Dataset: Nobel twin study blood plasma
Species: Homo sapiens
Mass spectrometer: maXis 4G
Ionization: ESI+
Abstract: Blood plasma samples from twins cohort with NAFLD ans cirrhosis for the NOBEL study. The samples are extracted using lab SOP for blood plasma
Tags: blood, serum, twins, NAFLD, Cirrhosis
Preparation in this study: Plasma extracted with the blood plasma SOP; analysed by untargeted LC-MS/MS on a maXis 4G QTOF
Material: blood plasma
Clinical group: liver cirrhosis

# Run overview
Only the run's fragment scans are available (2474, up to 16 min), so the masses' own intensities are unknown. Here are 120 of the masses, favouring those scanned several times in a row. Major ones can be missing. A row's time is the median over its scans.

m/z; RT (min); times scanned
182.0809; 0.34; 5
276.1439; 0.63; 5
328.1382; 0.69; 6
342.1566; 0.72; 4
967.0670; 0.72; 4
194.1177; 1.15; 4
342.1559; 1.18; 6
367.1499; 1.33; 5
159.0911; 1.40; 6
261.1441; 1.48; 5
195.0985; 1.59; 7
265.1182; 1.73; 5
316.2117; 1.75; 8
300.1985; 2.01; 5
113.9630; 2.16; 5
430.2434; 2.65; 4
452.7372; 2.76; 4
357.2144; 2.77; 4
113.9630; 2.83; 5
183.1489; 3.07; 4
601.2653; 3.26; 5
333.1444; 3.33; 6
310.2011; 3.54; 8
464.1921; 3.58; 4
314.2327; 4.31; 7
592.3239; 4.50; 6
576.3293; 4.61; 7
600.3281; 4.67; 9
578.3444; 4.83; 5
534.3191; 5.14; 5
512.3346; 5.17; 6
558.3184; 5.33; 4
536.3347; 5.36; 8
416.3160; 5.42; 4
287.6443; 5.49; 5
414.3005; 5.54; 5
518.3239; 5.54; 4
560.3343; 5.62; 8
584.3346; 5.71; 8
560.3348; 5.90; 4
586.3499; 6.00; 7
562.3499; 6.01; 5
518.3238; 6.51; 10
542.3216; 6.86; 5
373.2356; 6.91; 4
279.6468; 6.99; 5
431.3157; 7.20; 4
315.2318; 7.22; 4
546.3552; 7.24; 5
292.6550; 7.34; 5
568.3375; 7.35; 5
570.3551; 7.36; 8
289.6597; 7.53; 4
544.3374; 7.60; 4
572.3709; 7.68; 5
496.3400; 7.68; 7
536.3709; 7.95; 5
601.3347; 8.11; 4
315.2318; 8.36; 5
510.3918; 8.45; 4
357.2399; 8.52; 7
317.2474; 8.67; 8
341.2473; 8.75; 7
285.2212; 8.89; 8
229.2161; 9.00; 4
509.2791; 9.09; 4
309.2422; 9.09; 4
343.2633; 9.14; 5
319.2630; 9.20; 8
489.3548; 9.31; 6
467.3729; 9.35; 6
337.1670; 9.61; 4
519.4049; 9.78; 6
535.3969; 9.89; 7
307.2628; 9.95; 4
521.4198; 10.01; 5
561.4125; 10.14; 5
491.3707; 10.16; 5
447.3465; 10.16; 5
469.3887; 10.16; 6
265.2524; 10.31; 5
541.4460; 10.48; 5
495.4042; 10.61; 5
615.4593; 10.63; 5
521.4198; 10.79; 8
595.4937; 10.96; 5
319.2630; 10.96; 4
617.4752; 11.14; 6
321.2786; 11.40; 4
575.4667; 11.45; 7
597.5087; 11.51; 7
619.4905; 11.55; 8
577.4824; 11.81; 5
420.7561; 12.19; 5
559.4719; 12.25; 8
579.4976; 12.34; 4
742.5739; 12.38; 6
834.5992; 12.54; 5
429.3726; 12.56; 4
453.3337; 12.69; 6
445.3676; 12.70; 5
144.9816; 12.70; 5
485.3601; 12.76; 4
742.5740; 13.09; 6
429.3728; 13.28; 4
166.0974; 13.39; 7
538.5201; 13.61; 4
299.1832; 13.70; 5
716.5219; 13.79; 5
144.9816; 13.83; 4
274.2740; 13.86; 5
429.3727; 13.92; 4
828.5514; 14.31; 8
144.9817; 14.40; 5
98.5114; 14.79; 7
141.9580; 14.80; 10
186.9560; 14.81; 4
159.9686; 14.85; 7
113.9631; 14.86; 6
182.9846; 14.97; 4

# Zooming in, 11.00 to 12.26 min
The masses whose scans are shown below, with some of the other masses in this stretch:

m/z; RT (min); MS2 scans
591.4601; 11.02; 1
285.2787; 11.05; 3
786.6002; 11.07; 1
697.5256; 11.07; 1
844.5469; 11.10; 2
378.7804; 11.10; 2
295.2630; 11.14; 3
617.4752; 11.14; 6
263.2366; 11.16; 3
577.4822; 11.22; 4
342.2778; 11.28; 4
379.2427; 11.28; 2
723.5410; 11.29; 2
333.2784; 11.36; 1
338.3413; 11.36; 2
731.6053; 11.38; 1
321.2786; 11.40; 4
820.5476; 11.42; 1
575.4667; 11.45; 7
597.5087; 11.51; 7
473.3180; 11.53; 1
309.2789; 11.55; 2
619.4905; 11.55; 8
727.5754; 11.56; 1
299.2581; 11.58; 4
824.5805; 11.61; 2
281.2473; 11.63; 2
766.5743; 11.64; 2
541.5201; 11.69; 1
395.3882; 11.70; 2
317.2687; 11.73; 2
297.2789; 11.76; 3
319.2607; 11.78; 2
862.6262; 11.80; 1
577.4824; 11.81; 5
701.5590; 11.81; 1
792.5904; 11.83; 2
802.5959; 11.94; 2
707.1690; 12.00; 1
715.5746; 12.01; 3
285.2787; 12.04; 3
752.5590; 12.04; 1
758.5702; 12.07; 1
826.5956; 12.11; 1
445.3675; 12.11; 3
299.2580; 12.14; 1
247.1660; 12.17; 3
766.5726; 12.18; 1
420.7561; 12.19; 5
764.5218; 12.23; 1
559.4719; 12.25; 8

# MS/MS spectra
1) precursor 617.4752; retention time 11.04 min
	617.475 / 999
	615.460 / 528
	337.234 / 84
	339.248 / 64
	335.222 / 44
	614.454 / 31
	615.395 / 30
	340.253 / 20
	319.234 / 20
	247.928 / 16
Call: Tentative composition C36H66NaO6+. This scan alone may not settle the call.

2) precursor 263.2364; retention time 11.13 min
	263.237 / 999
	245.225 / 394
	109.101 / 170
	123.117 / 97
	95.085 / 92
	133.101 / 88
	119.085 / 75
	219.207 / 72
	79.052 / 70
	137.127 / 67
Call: Composition C18H31O+; not identified further. May be an in-source fragment. (p = 1.00).
Assigned peaks: 95.085 C7H11+; 109.101 C8H13+; 119.085 C9H11+; 123.117 C9H15+; 133.101 C10H13+; 245.225 C18H29+; 263.237 C18H31O+ precursor

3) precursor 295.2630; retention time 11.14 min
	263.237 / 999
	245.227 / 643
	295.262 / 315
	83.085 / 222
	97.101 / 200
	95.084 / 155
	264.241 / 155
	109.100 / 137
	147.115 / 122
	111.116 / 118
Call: Composition C19H35O2+; not identified further.

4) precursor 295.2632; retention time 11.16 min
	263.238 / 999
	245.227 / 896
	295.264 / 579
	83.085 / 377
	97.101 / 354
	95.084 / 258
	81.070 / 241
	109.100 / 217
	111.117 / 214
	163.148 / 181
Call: Composition C19H35O2+; not identified further. (p = 1.00).
Assigned peaks: 81.070 C6H9+; 83.085 C6H11+; 97.101 C7H13+; 109.100 C8H13+; 111.117 C8H15+; 163.148 C12H19+; 295.264 C19H35O2+ precursor

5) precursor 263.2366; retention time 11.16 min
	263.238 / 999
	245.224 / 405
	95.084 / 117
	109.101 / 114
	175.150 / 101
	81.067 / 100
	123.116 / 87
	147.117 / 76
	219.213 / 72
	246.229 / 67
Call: Composition C18H31O+; not identified further. This scan alone may not settle the call.

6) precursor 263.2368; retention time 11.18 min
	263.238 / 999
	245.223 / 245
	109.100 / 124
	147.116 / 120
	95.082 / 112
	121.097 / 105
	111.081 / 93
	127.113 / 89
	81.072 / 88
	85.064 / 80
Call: Fragments with one fitting formula: 147.116 C11H15+.

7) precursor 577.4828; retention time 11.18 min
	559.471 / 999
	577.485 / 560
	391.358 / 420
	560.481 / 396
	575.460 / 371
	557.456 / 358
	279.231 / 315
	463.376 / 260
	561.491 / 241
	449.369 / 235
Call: Neutral losses: H2O to 559.471.

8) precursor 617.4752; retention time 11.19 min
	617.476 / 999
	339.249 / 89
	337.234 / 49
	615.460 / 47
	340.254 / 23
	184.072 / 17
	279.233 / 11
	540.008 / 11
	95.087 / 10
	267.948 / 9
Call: Tentative composition C36H66NaO6+. (p = 0.56).
Assigned peaks: 337.234 C18H34NaO4+; 339.249 C18H36NaO4+; 617.476 C36H66NaO6+ precursor

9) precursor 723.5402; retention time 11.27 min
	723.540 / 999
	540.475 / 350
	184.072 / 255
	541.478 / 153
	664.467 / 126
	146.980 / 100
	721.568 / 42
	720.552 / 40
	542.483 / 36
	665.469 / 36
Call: C39H77N2NaO6P+; most likely C39H77N2O6P as [M+Na]+. No structure assigned. (p = 0.93).
Assigned peaks: 664.467 C36H68NNaO6P+; 723.540 C39H77N2NaO6P+ precursor

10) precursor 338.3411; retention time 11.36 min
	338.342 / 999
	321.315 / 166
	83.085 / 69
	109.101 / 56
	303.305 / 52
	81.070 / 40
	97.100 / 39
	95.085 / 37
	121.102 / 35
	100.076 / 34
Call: Probably FA 22:1 amide, C22H43NO, as [M+H]+. (p = 0.87).
Assigned peaks: 81.070 C6H9+; 83.085 C6H11+; 95.085 C7H11+; 100.076 C5H10NO+; 109.101 C8H13+; 121.102 C9H13+; 303.305 C22H39+; 321.315 C22H41O+; 338.342 C22H44NO+ precursor

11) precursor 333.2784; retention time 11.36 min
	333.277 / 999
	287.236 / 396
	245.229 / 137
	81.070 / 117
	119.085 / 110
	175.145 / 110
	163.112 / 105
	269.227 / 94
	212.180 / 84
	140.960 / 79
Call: Composition C22H37O2+; not identified further.

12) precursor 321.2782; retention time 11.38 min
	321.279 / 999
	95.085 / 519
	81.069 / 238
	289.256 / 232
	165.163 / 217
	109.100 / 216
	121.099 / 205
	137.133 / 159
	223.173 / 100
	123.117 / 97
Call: Composition C21H37O2+; not identified further. This scan alone may not settle the call. (p = 0.94).
Assigned peaks: 95.085 C7H11+; 109.100 C8H13+; 123.117 C9H15+; 137.133 C10H17+; 165.163 C12H21+; 321.279 C21H37O2+ precursor

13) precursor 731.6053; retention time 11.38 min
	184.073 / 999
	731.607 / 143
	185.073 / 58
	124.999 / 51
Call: Composition C41H84N2O6P+; not identified further. (p = 1.00).
Assigned peaks: 124.999 C2H6O4P+; 184.073 C5H15NO4P+; 731.607 C41H84N2O6P+ precursor

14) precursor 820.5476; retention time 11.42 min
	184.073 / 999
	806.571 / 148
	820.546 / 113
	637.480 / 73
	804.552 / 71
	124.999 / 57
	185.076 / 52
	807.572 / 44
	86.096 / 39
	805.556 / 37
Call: Tentative composition C44H80NNaO9P+. Another ion of the same compound would help confirm this. (p = 0.87)

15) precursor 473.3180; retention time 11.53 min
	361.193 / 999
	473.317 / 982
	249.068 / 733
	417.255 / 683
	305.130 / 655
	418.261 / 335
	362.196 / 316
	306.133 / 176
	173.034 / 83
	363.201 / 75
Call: C29H46O3P+; most likely C29H45O3P as [M+H]+. No structure assigned. (p = 0.92).
Assigned peaks: 249.068 C13H14O3P+; 305.130 C17H22O3P+; 361.193 C21H30O3P+; 417.255 C25H38O3P+; 418.261 C25H39O3P+•; 473.317 C29H46O3P+ precursor
Ranked candidates for C29H45O3P [M+H]+: 25% CC(C)(C)c1ccc(OP(C)(=O)Oc2ccc(C(C)(C)C)cc2C(C)(C)C)c(C(C)(C)C)c1; 14% bis(2,4-ditert-butylphenyl) methyl phosphite, COP(Oc1ccc(C(C)(C)C)cc1C(C)(C)C)Oc1ccc(C(C)(C)C)cc1C(C)(C)C; 11% Cc1cc(C(C)(C)C)c(OP(O)Oc2ccc(C(C)(C)C)cc2C(C)(C)C)c(C(C)(C)C)c1; 50% something else

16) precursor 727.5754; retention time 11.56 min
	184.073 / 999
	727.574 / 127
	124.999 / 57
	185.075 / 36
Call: C41H80N2O6P+; most likely C41H79N2O6P as [M+H]+. No structure assigned. (p = 0.98). Likely class: Sphingolipids.
Assigned peaks: 184.073 C5H15NO4P+; 727.574 C41H80N2O6P+ precursor

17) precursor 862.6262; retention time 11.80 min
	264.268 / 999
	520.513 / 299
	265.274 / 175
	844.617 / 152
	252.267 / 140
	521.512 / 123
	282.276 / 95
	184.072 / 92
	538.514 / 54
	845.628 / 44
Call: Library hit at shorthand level: Hex2Cer 18:1;O2/16:0 | C46H87NO13 | [M+H]+.
Assigned peaks: 252.267 C17H34N+; 264.268 C18H34N+

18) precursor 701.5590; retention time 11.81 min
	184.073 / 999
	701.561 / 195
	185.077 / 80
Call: SM 34:2;O2, C39H77N2O6P, [M+H]+; sphingomyelin by its class-specific fragments.
Assigned peaks: 184.073 C5H15NO4P+; 701.561 C39H78N2O6P+ precursor

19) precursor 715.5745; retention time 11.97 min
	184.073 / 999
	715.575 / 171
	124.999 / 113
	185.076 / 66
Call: Lipid: SM 35:2;O2 (C40H79N2O6P, [M+H]+).
Assigned peaks: 124.999 C2H6O4P+; 184.073 C5H15NO4P+

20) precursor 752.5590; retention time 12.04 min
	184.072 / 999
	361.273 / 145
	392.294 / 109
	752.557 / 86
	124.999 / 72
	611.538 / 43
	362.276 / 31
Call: Composition C43H79NO7P+; not identified further. (p = 0.95).
Assigned peaks: 124.999 C2H6O4P+; 184.072 C5H15NO4P+; 361.273 C23H37O3+; 392.294 C27H38NO+; 611.538 C41H71O3+; 752.557 C43H79NO7P+ precursor

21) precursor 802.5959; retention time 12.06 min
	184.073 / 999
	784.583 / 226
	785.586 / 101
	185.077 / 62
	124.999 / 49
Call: [M+H]+ of PC 36:2;O, C44H84NO9P. (p = 0.92).
Assigned peaks: 124.999 C2H6O4P+; 184.073 C5H15NO4P+; 784.583 C44H83NO8P+

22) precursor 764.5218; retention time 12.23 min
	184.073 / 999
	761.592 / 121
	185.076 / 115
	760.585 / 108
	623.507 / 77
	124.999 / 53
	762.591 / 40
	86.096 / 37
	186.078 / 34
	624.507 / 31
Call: Composition C43H75NO8P+; not identified further. (p = 0.99).
Assigned peaks: 124.999 C2H6O4P+; 184.073 C5H15NO4P+

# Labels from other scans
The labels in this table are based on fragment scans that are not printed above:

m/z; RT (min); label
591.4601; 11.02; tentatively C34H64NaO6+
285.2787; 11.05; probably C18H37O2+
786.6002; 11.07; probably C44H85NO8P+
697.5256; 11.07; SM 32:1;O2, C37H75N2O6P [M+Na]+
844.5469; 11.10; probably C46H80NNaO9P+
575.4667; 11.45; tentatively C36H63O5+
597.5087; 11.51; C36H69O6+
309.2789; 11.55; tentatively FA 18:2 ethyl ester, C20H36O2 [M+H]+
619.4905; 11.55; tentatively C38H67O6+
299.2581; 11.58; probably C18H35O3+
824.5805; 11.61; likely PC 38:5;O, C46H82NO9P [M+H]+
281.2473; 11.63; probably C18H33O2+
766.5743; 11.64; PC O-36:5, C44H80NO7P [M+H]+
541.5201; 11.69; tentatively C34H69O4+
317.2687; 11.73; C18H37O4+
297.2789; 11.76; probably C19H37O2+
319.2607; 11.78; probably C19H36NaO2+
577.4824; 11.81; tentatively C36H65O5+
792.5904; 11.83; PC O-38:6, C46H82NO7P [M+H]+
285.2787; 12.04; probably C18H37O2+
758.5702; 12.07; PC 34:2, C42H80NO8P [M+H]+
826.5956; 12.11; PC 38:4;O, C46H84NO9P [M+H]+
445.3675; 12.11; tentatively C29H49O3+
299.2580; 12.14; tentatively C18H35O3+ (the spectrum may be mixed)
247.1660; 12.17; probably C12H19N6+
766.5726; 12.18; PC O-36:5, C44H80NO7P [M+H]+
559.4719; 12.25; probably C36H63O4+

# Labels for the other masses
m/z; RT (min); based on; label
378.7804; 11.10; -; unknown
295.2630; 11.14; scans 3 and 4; probably C19H35O2+
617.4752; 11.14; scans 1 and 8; tentatively C36H66NaO6+
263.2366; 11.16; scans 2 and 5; C18H31O+
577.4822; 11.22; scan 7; unknown
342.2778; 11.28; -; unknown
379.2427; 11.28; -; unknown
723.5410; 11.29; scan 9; probably C39H77N2O6P [M+Na]+
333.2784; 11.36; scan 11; probably C22H37O2+
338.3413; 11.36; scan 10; likely FA 22:1 amide, C22H43NO [M+H]+, usually a lab contaminant
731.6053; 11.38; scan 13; C41H84N2O6P+
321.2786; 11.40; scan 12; probably C21H37O2+
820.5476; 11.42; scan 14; tentatively C44H80NNaO9P+
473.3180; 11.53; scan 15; probably C29H45O3P [M+H]+
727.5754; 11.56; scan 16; probably C41H79N2O6P [M+H]+
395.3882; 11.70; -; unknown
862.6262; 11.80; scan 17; putatively Hex2Cer 18:1;O2/16:0, C46H87NO13 [M+H]+
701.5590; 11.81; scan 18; SM 34:2;O2, C39H77N2O6P [M+H]+
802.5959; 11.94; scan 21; PC 36:2;O, C44H84NO9P [M+H]+
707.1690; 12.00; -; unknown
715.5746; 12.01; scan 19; SM 35:2;O2, C40H79N2O6P [M+H]+
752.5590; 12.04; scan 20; C43H79NO7P+
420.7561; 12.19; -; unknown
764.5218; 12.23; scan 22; C43H75NO8P+